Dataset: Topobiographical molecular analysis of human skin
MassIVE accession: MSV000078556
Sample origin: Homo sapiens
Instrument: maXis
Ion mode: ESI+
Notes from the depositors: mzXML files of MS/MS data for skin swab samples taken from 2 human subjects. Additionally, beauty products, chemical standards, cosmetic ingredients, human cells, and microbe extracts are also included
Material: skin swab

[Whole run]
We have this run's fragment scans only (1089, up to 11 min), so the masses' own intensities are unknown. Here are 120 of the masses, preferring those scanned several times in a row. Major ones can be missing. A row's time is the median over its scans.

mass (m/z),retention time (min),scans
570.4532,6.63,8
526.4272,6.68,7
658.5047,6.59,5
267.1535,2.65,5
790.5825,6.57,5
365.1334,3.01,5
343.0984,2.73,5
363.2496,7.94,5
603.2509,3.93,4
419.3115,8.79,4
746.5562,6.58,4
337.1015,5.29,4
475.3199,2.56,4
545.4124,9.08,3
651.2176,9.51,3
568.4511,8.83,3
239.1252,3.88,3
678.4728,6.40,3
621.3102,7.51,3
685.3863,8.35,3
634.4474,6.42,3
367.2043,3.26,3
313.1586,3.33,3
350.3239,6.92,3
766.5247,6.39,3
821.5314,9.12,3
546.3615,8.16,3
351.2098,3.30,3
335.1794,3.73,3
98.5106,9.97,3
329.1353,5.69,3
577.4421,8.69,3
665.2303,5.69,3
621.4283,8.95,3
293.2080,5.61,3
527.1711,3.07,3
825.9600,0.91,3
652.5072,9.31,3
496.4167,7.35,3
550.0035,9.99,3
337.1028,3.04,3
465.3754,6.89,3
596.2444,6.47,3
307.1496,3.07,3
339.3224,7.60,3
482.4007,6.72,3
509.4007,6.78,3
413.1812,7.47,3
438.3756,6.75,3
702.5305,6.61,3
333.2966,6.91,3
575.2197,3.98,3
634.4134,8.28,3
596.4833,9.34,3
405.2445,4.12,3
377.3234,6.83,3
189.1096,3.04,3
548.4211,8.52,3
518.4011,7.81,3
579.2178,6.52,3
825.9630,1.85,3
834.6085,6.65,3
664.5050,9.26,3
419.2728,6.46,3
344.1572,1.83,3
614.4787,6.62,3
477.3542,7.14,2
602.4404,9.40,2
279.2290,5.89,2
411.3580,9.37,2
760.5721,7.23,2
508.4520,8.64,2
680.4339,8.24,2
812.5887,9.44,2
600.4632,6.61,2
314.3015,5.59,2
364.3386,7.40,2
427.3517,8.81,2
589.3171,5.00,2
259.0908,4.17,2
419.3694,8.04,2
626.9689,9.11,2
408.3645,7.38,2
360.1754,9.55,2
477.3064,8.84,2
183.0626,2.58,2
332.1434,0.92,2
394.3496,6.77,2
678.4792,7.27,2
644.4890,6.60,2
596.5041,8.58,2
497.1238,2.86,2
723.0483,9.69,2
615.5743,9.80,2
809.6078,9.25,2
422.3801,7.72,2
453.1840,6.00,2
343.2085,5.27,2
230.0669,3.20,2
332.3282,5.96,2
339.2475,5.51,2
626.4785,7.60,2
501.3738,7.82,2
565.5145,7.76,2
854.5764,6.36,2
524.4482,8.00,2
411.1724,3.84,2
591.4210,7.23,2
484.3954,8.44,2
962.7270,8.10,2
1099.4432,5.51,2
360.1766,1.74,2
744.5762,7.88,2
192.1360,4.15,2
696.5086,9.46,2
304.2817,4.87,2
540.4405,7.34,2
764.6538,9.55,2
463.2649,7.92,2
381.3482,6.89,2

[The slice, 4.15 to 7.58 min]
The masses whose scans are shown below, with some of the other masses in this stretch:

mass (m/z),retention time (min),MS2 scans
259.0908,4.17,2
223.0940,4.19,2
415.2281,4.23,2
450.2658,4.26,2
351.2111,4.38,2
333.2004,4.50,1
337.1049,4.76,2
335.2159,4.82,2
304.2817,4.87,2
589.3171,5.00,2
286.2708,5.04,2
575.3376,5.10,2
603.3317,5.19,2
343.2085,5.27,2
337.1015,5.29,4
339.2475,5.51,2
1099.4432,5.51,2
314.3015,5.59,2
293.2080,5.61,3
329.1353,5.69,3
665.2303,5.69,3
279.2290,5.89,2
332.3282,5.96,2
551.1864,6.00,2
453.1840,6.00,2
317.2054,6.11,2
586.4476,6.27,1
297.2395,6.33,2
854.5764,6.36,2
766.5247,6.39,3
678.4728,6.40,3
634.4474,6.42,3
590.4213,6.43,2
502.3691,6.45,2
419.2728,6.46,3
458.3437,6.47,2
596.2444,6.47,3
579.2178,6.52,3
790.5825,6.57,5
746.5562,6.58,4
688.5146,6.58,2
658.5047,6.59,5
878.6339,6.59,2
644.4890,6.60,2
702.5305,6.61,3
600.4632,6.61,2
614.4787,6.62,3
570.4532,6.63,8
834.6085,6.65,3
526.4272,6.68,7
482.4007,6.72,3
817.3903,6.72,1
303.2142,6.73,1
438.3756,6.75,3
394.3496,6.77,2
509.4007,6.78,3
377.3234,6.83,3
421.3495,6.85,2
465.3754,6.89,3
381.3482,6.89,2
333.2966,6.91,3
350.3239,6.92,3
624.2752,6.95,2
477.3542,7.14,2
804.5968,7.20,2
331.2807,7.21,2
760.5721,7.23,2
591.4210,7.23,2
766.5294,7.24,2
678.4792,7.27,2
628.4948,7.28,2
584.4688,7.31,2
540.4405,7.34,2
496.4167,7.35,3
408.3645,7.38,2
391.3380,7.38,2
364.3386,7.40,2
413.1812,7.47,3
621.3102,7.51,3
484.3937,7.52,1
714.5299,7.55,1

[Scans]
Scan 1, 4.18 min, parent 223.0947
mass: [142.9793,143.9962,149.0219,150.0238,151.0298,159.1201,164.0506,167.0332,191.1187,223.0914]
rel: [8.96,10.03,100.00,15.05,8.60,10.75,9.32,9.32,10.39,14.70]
Tentative composition C12H15O4+.
Peak assignments: 149.0219: C8H5O3+; 167.0332: C8H7O4+
Possible structures for C12H14O4 [M+H]+ (probability): Diethyl phthalate, CCOC(=O)c1ccccc1C(=O)OCC 0.15; not listed 0.85

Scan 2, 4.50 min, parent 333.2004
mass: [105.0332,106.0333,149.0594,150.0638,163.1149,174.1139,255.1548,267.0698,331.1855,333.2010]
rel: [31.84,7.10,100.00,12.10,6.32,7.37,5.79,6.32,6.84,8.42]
Tentative composition C18H30NaO4+. This ion alone may not settle the call.
Peak assignments: 105.0332: C7H5O+; 149.0594: C9H9O2+; 255.1548: C12H24NaO4+; 333.2010: C18H30NaO4+ precursor

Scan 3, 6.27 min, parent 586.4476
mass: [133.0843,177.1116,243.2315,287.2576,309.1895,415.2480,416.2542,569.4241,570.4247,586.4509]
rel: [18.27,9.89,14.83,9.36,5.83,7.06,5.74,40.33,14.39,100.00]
Ion formula C29H64NO10+; adduct and structure open. Class: Organooxygen compounds. A better scan would help confirm this.
Peak assignments: 133.0843: C6H13O3+; 177.1116: C8H17O4+; 243.2315: C15H31O2+; 287.2576: C17H35O3+; 309.1895: C14H29O7+; 415.2480: C18H39O10+; 569.4241: C29H61O10+; 586.4509: C29H64NO10+ precursor

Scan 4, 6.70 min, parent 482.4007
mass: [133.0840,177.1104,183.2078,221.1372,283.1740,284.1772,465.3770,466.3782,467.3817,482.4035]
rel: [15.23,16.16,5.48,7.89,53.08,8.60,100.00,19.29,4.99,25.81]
Ion C25H56NO7+, likely [M+NH4]+ of C25H52O7; structure open. Class: Organooxygen compounds.
Peak assignments: 183.2078: C13H27+; 283.1740: C12H27O7+; 465.3770: C25H53O7+; 482.4035: C25H56NO7+ precursor
Possible structures for C25H52O7 [M+NH4]+ (probability): CCCCCCCCCCCCCOCCOCCOCCOCCOCCOCCO 0.33; CC(C)CCCCCCCCCCOCCOCCOCCOCCOCCOCCO 0.15; not listed 0.52

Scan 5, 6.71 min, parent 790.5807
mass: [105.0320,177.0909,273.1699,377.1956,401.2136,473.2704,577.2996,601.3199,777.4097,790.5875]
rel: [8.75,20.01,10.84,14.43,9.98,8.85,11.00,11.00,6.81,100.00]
Tentative composition C39H84NO14+.
Peak assignments: 105.0320: C7H5O+; 177.0909: C11H13O2+; 273.1699: C14H25O5+; 377.1956: C21H29O6+; 790.5875: C39H84NO14+ precursor
Possible structures for C39H80O14 [M+NH4]+ (probability): CCCCCCCCCCCCCOCCOCCOCCOCCOCCOCCOCCOCCOCCOCCOCCOCCOCCO 0.41; CC(C)CCCCCCCCCCOCCOCCOCCOCCOCCOCCOCCOCCOCCOCCOCCOCCOCCO 0.05; not listed 0.54

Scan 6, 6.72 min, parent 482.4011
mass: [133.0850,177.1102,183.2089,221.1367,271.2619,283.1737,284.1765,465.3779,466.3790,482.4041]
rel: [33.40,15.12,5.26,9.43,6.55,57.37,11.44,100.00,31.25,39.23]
Ion C25H56NO7+, likely [M+NH4]+ of C25H52O7; structure open. Class: Organooxygen compounds.
Peak assignments: 183.2089: C13H27+; 283.1737: C12H27O7+; 465.3779: C25H53O7+; 482.4041: C25H56NO7+ precursor
Possible structures for C25H52O7 [M+NH4]+ (probability): CCCCCCCCCCCCCOCCOCCOCCOCCOCCOCCO 0.33; CC(C)CCCCCCCCCCOCCOCCOCCOCCOCCOCCO 0.15; not listed 0.52

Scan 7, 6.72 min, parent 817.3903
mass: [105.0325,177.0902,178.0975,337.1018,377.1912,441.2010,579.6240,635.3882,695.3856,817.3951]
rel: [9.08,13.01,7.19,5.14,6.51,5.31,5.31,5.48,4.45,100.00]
Tentative composition C41H62NaO15+. This ion alone may not settle the call.
Peak assignments: 105.0325: C7H5O+; 177.0902: C11H13O2+; 817.3951: C41H62NaO15+ precursor

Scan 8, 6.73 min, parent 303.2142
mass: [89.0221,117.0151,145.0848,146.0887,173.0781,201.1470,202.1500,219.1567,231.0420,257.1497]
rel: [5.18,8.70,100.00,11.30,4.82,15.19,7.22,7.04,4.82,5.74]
Tentatively dibutyl 2-butoxybutanedioate, CCCCOC(=O)CC(OCCCC)C(=O)OCCCC (C16H30O5, [M+H]+). A better scan would help confirm this.
Peak assignments: 89.0221: C3H5O3+; 145.0848: C7H13O3+; 173.0781: C8H13O4+; 201.1470: C11H21O3+; 219.1567: C11H23O4+
Possible structures for C16H30O5 [M+H]+ (probability): dibutyl 2-butoxybutanedioate, CCCCOC(=O)CC(OCCCC)C(=O)OCCCC 0.61; not listed 0.39

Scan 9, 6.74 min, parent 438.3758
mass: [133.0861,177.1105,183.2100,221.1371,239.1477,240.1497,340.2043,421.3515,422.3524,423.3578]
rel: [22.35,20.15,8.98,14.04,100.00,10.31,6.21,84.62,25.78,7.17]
Tentative composition C23H52NO6+.
Peak assignments: 183.2100: C13H27+; 239.1477: C10H23O6+; 421.3515: C23H49O6+
Possible structures for C23H48O6 [M+NH4]+ (probability): 2-[2-[2-[2-(2-tridecoxyethoxy)ethoxy]ethoxy]ethoxy]ethanol, CCCCCCCCCCCCCOCCOCCOCCOCCOCCO 0.22; not listed 0.78

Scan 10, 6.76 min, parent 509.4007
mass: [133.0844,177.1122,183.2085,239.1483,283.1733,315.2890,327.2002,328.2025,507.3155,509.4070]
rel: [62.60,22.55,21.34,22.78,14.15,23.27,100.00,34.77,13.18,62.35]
Ion C27H57O8+, likely [M+H]+ of C27H56O8; structure open. A better scan would help confirm this.
Peak assignments: 183.2085: C13H27+; 239.1483: C10H23O6+; 283.1733: C12H27O7+; 315.2890: C19H39O3+; 327.2002: C14H31O8+; 509.4070: C27H57O8+ precursor
Possible structures for C27H56O8 [M+H]+ (probability): CCCCCCCCCCCCCOCCOCCOCCOCCOCCOCCOCCO 0.22; CC(C)CCCCCCCCCCOCCOCCOCCOCCOCCOCCOCCO 0.09; not listed 0.69

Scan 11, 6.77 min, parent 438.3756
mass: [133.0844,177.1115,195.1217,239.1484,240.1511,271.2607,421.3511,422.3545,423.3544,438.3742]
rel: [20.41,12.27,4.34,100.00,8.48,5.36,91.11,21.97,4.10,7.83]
Tentative composition C23H52NO6+.
Peak assignments: 195.1217: C8H19O5+; 239.1484: C10H23O6+; 421.3511: C23H49O6+; 438.3742: C23H52NO6+ precursor
Possible structures for C23H48O6 [M+NH4]+ (probability): 2-[2-[2-[2-(2-tridecoxyethoxy)ethoxy]ethoxy]ethoxy]ethanol, CCCCCCCCCCCCCOCCOCCOCCOCCOCCO 0.23; not listed 0.77

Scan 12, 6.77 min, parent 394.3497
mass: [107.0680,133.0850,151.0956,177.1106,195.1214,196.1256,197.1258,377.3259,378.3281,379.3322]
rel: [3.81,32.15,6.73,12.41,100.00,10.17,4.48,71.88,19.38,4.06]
Tentative composition C21H48NO5+. Class: Organooxygen compounds.
Peak assignments: 151.0956: C6H15O4+; 195.1214: C8H19O5+; 377.3259: C21H45O5+
Possible structures for C21H44O5 [M+NH4]+ (probability): 2-[2-[2-(2-tridecoxyethoxy)ethoxy]ethoxy]ethanol, CCCCCCCCCCCCCOCCOCCOCCOCCO 0.11; not listed 0.89

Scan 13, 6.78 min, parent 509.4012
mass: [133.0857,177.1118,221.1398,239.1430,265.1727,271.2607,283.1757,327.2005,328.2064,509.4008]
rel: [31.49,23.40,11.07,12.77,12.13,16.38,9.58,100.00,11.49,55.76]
Ion C27H57O8+, likely [M+H]+ of C27H56O8; structure open. A better scan would help confirm this.
Peak assignments: 271.2607: C17H35O2+; 283.1757: C12H27O7+; 327.2005: C14H31O8+; 509.4008: C27H57O8+ precursor
Possible structures for C27H56O8 [M+H]+ (probability): CCCCCCCCCCCCCOCCOCCOCCOCCOCCOCCOCCO 0.22; CC(C)CCCCCCCCCCOCCOCCOCCOCCOCCOCCOCCO 0.09; not listed 0.69

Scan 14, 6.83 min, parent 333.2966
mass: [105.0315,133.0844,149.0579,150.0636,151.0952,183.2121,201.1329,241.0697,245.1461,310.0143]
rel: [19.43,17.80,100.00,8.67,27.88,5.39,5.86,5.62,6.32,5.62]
Tentative composition C19H41O4+. A better scan would help confirm this. Some main peaks are unassigned, so the spectrum may be mixed.

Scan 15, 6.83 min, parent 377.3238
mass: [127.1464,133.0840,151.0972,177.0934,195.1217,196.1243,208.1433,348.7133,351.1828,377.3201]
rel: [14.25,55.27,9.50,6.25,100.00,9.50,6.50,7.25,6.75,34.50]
Ion C21H45O5+, likely [M+H]+ of C21H44O5; structure open. A better scan would help confirm this.
Peak assignments: 127.1464: C9H19+; 151.0972: C6H15O4+; 195.1217: C8H19O5+; 377.3201: C21H45O5+ precursor
Possible structures for C21H44O5 [M+H]+ (probability): 2-[2-[2-(2-tridecoxyethoxy)ethoxy]ethoxy]ethanol, CCCCCCCCCCCCCOCCOCCOCCOCCO 0.28; 2-[2-[2-(2-tridecan-6-yloxyethoxy)ethoxy]ethoxy]ethanol, CCCCCCCC(CCCCC)OCCOCCOCCOCCO 0.03; not listed 0.69

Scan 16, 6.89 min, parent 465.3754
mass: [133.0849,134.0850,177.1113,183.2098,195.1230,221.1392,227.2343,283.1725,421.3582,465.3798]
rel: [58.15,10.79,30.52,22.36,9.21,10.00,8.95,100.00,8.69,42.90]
Ion C25H53O7+, likely [M+H]+ of C25H52O7; structure open. Class: Organooxygen compounds.
Peak assignments: 183.2098: C13H27+; 195.1230: C8H19O5+; 227.2343: C15H31O+; 283.1725: C12H27O7+; 465.3798: C25H53O7+ precursor
Possible structures for C25H52O7 [M+H]+ (probability): CCCCCCCCCCCCCOCCOCCOCCOCCOCCOCCO 0.21; CC(C)CCCCCCCCCCOCCOCCOCCOCCOCCOCCO 0.12; not listed 0.67

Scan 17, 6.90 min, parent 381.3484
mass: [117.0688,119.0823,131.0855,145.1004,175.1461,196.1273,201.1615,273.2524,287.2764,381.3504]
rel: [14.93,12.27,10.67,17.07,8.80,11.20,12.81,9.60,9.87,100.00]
Tentative composition C28H45+. A better scan would help confirm this.

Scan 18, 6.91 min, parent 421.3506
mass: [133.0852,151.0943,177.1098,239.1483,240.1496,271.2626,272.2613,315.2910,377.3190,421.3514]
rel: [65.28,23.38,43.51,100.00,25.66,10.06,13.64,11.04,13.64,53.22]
Ion C23H49O6+, likely [M+H]+ of C23H48O6; structure open.
Peak assignments: 151.0943: C6H15O4+; 239.1483: C10H23O6+; 271.2626: C17H35O2+; 315.2910: C19H39O3+; 421.3514: C23H49O6+ precursor
Possible structures for C23H48O6 [M+H]+ (probability): 2-[2-[2-[2-(2-tridecoxyethoxy)ethoxy]ethoxy]ethoxy]ethanol, CCCCCCCCCCCCCOCCOCCOCCOCCOCCO 0.20; CC(C)CCCCCCCCCCOCCOCCOCCOCCOCCO 0.06; not listed 0.74

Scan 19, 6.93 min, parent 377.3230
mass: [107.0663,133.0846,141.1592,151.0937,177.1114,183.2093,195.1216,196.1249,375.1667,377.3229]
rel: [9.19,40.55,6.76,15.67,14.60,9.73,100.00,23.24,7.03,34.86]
Ion C21H45O5+, likely [M+H]+ of C21H44O5; structure open. A better scan would help confirm this.
Peak assignments: 183.2093: C13H27+; 195.1216: C8H19O5+; 377.3229: C21H45O5+ precursor
Possible structures for C21H44O5 [M+H]+ (probability): 2-[2-[2-(2-tridecoxyethoxy)ethoxy]ethoxy]ethanol, CCCCCCCCCCCCCOCCOCCOCCOCCO 0.27; 2-[2-[2-(2-tridecan-6-yloxyethoxy)ethoxy]ethoxy]ethanol, CCCCCCCC(CCCCC)OCCOCCOCCOCCO 0.07; 2-[2-[2-(2-tridecan-7-yloxyethoxy)ethoxy]ethoxy]ethanol, CCCCCCC(CCCCCC)OCCOCCOCCOCCO 0.06; 2-[2-[2-(2-tridecan-5-yloxyethoxy)ethoxy]ethoxy]ethanol, CCCCCCCCC(CCCC)OCCOCCOCCOCCO 0.06; not listed 0.54

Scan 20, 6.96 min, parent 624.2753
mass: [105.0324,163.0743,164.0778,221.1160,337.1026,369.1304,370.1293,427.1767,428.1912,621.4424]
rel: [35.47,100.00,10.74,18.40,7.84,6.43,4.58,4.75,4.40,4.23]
Ion C34H42NO10+, likely [M+NH4]+ of C34H38O10; structure open. Class: Benzene and substituted derivatives. A better scan would help confirm this.
Peak assignments: 105.0324: C7H5O+; 163.0743: C10H11O2+; 221.1160: C13H17O3+; 369.1304: C21H21O6+; 370.1293: C20H20NO6+; 428.1912: C20H30NO9+

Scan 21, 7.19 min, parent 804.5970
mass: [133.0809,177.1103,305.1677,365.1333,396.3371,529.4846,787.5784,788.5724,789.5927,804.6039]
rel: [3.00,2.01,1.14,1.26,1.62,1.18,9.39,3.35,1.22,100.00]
Tentative composition C40H86NO14+. Class: Organooxygen compounds. A better scan would help confirm this.
Peak assignments: 177.1103: C8H17O4+; 787.5784: C40H83O14+; 788.5724: C39H82NO14+; 804.6039: C40H86NO14+ precursor

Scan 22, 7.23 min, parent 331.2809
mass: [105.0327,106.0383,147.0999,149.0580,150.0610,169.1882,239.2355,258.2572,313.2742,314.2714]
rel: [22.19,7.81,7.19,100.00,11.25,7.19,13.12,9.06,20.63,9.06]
Ion C19H39O4+, likely [M+H]+ of C19H38O4; structure open. Some main peaks are unassigned, so the spectrum may be mixed.

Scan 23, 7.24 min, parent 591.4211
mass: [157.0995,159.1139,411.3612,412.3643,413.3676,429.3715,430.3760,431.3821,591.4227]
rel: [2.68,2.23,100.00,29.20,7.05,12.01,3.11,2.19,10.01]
[M+H]+ of C35H58O7; a weak lead is CCC(CCC(C)C1CCC2C3C(=O)C=C4CC(OC5OC(CO)C(O)C(O)C5O)CCC4(C)C3CCC12C)C(C)C or something close to it. Class: Steroids and steroid derivatives.
Peak assignments: 411.3612: C29H47O+; 429.3715: C29H49O2+; 591.4227: C35H59O7+ precursor

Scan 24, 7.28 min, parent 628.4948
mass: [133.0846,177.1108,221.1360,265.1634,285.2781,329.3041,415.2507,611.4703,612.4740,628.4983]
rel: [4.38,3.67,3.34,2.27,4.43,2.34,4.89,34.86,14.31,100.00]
[M+NH4]+ of C32H66O10; a weak lead is CCCCCCCCCCCCCCOCCOCCOCCOCCOCCOCCOCCOCCOCCO or something close to it. Class: Organooxygen compounds.
Peak assignments: 133.0846: C6H13O3+; 177.1108: C8H17O4+; 221.1360: C10H21O5+; 265.1634: C12H25O6+; 285.2781: C18H37O2+; 329.3041: C20H41O3+; 415.2507: C18H39O10+; 611.4703: C32H67O10+; 628.4983: C32H70NO10+ precursor

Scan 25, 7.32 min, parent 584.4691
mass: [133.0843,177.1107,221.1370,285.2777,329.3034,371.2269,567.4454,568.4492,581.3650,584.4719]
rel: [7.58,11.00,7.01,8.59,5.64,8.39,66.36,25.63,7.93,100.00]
[M+NH4]+ of C30H62O9; a weak lead is CCCCCCCCCCCCCCOCCOCCOCCOCCOCCOCCOCCOCCO or something close to it. Class: Organooxygen compounds.
Peak assignments: 133.0843: C6H13O3+; 177.1107: C8H17O4+; 221.1370: C10H21O5+; 285.2777: C18H37O2+; 371.2269: C16H35O9+; 567.4454: C30H63O9+; 584.4719: C30H66NO9+ precursor

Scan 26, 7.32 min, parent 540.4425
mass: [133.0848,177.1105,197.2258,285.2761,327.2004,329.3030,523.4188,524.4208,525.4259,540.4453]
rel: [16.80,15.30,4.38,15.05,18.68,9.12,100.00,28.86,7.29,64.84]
[M+NH4]+ of C28H58O8; a weak lead is CCCCCCCCCCCCCCOCCOCCOCCOCCOCCOCCOCCO or something close to it.
Peak assignments: 197.2258: C14H29+; 285.2761: C18H37O2+; 327.2004: C14H31O8+; 523.4188: C28H59O8+; 540.4453: C28H62NO8+ precursor

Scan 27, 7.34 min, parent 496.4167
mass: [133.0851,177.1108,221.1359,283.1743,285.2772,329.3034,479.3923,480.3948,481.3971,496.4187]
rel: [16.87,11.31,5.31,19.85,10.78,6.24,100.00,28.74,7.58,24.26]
[M+NH4]+ of C26H54O7; a weak lead is 3,6,9,12,15,18-Hexaoxadotriacontan-1-ol, CCCCCCCCCCCCCCOCCOCCOCCOCCOCCOCCO or something close to it. Class: Organooxygen compounds.
Peak assignments: 283.1743: C12H27O7+; 479.3923: C26H55O7+; 496.4187: C26H58NO7+ precursor

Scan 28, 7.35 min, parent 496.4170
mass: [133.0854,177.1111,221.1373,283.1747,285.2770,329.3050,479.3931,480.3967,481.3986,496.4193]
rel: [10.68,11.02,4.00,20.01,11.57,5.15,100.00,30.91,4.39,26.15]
[M+NH4]+ of C26H54O7; a weak lead is 3,6,9,12,15,18-Hexaoxadotriacontan-1-ol, CCCCCCCCCCCCCCOCCOCCOCCOCCOCCOCCO or something close to it. Class: Organooxygen compounds.
Peak assignments: 283.1747: C12H27O7+; 479.3931: C26H55O7+; 496.4193: C26H58NO7+ precursor

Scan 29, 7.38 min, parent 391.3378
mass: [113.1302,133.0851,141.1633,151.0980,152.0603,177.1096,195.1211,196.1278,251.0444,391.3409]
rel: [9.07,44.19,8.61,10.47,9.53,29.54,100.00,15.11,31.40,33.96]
[M+H]+ of C22H46O5; a weak lead is 2-[2-[2-(2-tetradecoxyethoxy)ethoxy]ethoxy]ethanol, CCCCCCCCCCCCCCOCCOCCOCCOCCO or something close to it.
Peak assignments: 113.1302: C8H17+; 141.1633: C10H21+; 195.1211: C8H19O5+; 391.3409: C22H47O5+ precursor
Possible structures for C22H46O5 [M+H]+ (probability): 2-[2-[2-(2-tetradecoxyethoxy)ethoxy]ethoxy]ethanol, CCCCCCCCCCCCCCOCCOCCOCCOCCO 0.43; not listed 0.57

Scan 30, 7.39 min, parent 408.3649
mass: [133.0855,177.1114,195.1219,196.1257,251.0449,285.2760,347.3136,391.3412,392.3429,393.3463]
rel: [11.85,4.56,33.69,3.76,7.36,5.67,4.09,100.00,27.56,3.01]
Appears at about the same time as scan 29, and the two masses fit one molecule, C22H46O5, as [M+H]+ there and [M+NH4]+ here. [M+NH4]+ of C22H46O5; a weak lead is 2-[2-[2-(2-tetradecoxyethoxy)ethoxy]ethoxy]ethanol, CCCCCCCCCCCCCCOCCOCCOCCOCCO or something close to it. Class: Organooxygen compounds.
Peak assignments: 195.1219: C8H19O5+; 347.3136: C20H43O4+; 391.3412: C22H47O5+

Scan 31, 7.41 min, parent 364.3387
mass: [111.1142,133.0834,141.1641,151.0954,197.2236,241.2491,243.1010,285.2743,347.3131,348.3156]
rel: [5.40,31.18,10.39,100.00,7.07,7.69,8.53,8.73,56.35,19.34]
Ion C20H46NO4+, likely [M+NH4]+ of C20H42O4; structure open. A better scan would help confirm this.
Peak assignments: 141.1641: C10H21+; 151.0954: C6H15O4+; 197.2236: C14H29+; 285.2743: C18H37O2+; 347.3131: C20H43O4+
Possible structures for C20H42O4 [M+NH4]+ (probability): 2-[2-(2-tetradecoxyethoxy)ethoxy]ethanol, CCCCCCCCCCCCCCOCCOCCOCCO 0.36; CC(C)CCCCCCCCCCCOCCOCCOCCO (in silico) 0.03; not listed 0.61

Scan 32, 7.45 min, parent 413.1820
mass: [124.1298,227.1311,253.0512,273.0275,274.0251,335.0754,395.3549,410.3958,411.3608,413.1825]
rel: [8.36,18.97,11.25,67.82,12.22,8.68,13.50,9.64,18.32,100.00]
Tentative composition C22H31NaO4P+. A better scan would help confirm this.

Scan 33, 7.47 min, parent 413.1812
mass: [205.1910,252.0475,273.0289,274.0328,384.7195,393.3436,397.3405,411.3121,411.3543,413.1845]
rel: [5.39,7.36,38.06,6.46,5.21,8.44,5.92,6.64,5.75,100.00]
Tentative composition C22H31NaO4P+. A better scan would help confirm this.

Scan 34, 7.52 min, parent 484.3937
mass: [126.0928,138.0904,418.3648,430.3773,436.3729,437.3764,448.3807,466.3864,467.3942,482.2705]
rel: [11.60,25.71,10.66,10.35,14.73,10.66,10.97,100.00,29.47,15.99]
Tentative composition C28H54NO5+. A better scan would help confirm this.
Peak assignments: 138.0904: C8H12NO+; 418.3648: C27H48NO2+; 436.3729: C27H50NO3+; 448.3807: C28H50NO3+; 466.3864: C28H52NO4+

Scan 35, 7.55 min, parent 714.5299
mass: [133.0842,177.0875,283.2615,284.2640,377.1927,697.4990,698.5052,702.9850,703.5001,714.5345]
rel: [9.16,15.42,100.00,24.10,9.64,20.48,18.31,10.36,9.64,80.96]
[M+NH4]+ of C36H72O12; a weak lead is CCCCCCCCCCCCCCCC(=O)OCCOCCOCCOCCOCCOCCOCCOCCOCCOCCO or something close to it. A better scan would help confirm this.
Peak assignments: 133.0842: C6H13O3+; 283.2615: C18H35O2+; 377.1927: C21H29O6+; 697.4990: C36H73O12+; 698.5052: C35H72NO12+; 714.5345: C36H76NO12+ precursor

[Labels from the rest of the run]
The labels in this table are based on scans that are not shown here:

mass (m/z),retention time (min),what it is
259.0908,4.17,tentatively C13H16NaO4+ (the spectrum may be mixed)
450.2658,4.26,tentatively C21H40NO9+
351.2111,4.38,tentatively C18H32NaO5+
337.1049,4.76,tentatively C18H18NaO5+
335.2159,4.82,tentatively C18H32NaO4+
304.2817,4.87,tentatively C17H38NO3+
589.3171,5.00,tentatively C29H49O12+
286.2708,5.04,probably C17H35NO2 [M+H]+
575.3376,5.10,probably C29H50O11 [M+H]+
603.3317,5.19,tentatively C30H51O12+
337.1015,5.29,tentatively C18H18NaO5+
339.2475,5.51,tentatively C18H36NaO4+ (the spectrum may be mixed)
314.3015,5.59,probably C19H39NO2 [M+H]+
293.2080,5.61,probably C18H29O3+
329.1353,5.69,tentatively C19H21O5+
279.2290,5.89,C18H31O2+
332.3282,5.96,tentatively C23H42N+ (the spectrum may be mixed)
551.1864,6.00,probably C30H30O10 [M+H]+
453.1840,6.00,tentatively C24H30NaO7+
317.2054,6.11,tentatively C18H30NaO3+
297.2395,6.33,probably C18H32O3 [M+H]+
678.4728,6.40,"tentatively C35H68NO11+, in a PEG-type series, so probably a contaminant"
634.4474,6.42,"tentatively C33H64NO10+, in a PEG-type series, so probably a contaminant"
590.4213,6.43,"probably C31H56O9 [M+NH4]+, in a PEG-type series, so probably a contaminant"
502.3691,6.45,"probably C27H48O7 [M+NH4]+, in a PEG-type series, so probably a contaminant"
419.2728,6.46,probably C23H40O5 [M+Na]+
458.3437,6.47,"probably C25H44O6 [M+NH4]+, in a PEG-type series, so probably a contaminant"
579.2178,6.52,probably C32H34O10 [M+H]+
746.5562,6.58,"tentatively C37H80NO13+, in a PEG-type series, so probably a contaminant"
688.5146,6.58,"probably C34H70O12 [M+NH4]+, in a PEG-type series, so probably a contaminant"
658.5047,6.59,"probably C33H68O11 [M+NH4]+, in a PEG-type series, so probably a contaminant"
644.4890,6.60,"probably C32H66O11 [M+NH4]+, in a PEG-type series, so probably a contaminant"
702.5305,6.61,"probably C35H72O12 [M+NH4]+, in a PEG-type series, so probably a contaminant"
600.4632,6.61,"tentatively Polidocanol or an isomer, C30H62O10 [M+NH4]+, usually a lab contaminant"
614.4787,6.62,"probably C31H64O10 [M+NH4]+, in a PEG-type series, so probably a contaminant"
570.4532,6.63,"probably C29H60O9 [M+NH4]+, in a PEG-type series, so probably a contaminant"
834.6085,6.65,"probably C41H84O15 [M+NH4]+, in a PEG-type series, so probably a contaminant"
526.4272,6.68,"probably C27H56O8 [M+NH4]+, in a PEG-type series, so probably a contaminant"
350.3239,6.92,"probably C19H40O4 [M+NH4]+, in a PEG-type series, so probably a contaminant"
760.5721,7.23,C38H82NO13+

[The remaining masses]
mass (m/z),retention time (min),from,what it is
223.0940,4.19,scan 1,tentatively C12H15O4+
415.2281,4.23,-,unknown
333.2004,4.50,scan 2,tentatively C18H30NaO4+
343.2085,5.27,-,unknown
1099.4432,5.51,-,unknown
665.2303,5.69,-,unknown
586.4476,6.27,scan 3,"probably C29H64NO10+, in a PEG-type series, so probably a contaminant"
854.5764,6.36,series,"likely an ethoxylated polymer, one of a series 44.026 Da apart in neutral mass"
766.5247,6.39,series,"likely an ethoxylated polymer, one of a series 44.026 Da apart in neutral mass"
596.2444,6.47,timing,probably [M+NH4]+ of the molecule that gives 579.2178 (C32H34O10)
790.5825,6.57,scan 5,"tentatively C39H84NO14+, in a PEG-type series, so probably a contaminant"
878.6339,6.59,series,"likely an ethoxylated polymer, one of a series 44.026 Da apart in neutral mass"
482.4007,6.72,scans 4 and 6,"probably C25H52O7 [M+NH4]+, in a PEG-type series, so probably a contaminant"
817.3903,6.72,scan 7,tentatively C41H62NaO15+
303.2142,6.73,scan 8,"tentatively dibutyl 2-butoxybutanedioate, C16H30O5 [M+H]+, usually a lab contaminant"
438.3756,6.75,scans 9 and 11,"tentatively C23H52NO6+, in a PEG-type series, so probably a contaminant"
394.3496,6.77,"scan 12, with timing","probably [M+NH4]+ of the molecule that gives 377.3234 (C21H44O5), in a PEG-type series, so probably a contaminant"
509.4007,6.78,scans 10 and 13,"probably C27H56O8 [M+H]+, in a PEG-type series, so probably a contaminant"
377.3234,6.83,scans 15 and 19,"probably C21H44O5 [M+H]+, in a PEG-type series, so probably a contaminant"
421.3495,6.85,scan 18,"probably C23H48O6 [M+H]+, in a PEG-type series, so probably a contaminant"
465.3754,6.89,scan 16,"probably C25H52O7 [M+H]+, in a PEG-type series, so probably a contaminant"
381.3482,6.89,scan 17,tentatively C28H45+
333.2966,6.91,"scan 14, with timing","probably [M+H]+ of the molecule that gives 350.3239 (C19H40O4), in a PEG-type series, so probably a contaminant"
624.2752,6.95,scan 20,probably C34H38O10 [M+NH4]+
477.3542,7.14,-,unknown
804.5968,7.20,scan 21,tentatively C40H86NO14+
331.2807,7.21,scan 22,probably C19H38O4 [M+H]+ (the spectrum may be mixed)
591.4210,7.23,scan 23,"tentatively CCC(CCC(C)C1CCC2C3C(=O)C=C4CC(OC5OC(CO)C(O)C(O)C5O)CCC4(C)C3CCC12C)C(C)C or an isomer, C35H58O7 [M+H]+"
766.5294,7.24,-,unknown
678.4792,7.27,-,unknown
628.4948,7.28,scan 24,"tentatively CCCCCCCCCCCCCCOCCOCCOCCOCCOCCOCCOCCOCCOCCO or an isomer, C32H66O10 [M+NH4]+, usually a lab contaminant"
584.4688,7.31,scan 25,"tentatively CCCCCCCCCCCCCCOCCOCCOCCOCCOCCOCCOCCOCCO or an isomer, C30H62O9 [M+NH4]+, usually a lab contaminant"
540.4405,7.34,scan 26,"tentatively CCCCCCCCCCCCCCOCCOCCOCCOCCOCCOCCOCCO or an isomer, C28H58O8 [M+NH4]+, usually a lab contaminant"
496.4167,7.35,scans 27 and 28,"tentatively 3,6,9,12,15,18-Hexaoxadotriacontan-1-ol or an isomer, C26H54O7 [M+NH4]+, usually a lab contaminant"
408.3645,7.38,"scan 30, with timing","probably [M+NH4]+ of the molecule that gives 391.3380 (C22H46O5), usually a lab contaminant"
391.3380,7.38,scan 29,"tentatively 2-[2-[2-(2-tetradecoxyethoxy)ethoxy]ethoxy]ethanol or an isomer, C22H46O5 [M+H]+, usually a lab contaminant"
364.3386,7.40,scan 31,"probably C20H42O4 [M+NH4]+, in a PEG-type series, so probably a contaminant"
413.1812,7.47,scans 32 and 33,tentatively C22H31NaO4P+
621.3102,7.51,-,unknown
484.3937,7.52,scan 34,tentatively C28H54NO5+
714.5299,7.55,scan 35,"tentatively CCCCCCCCCCCCCCCC(=O)OCCOCCOCCOCCOCCOCCOCCOCCOCCOCCO or an isomer, C36H72O12 [M+NH4]+, usually a lab contaminant"

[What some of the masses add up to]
- At 6.52 min, 2 masses probably come from one molecule, C32H34O10: 579.2178 [M+H]+ and 596.2444 [M+NH4]+.
- At 6.83 min, 2 masses probably come from one molecule, C21H44O5, in a PEG-type series, so probably a contaminant: 377.3234 [M+H]+ and 394.3496 [M+NH4]+.
- At 6.92 min, 2 masses probably come from one molecule, C19H40O4, in a PEG-type series, so probably a contaminant: 350.3239 [M+NH4]+ and 333.2966 [M+H]+.
- At 7.38 min, 2 masses probably come from one molecule, tentatively 2-[2-[2-(2-tetradecoxyethoxy)ethoxy]ethoxy]ethanol or an isomer (C22H46O5), usually a lab contaminant: 391.3380 [M+H]+ and 408.3645 [M+NH4]+.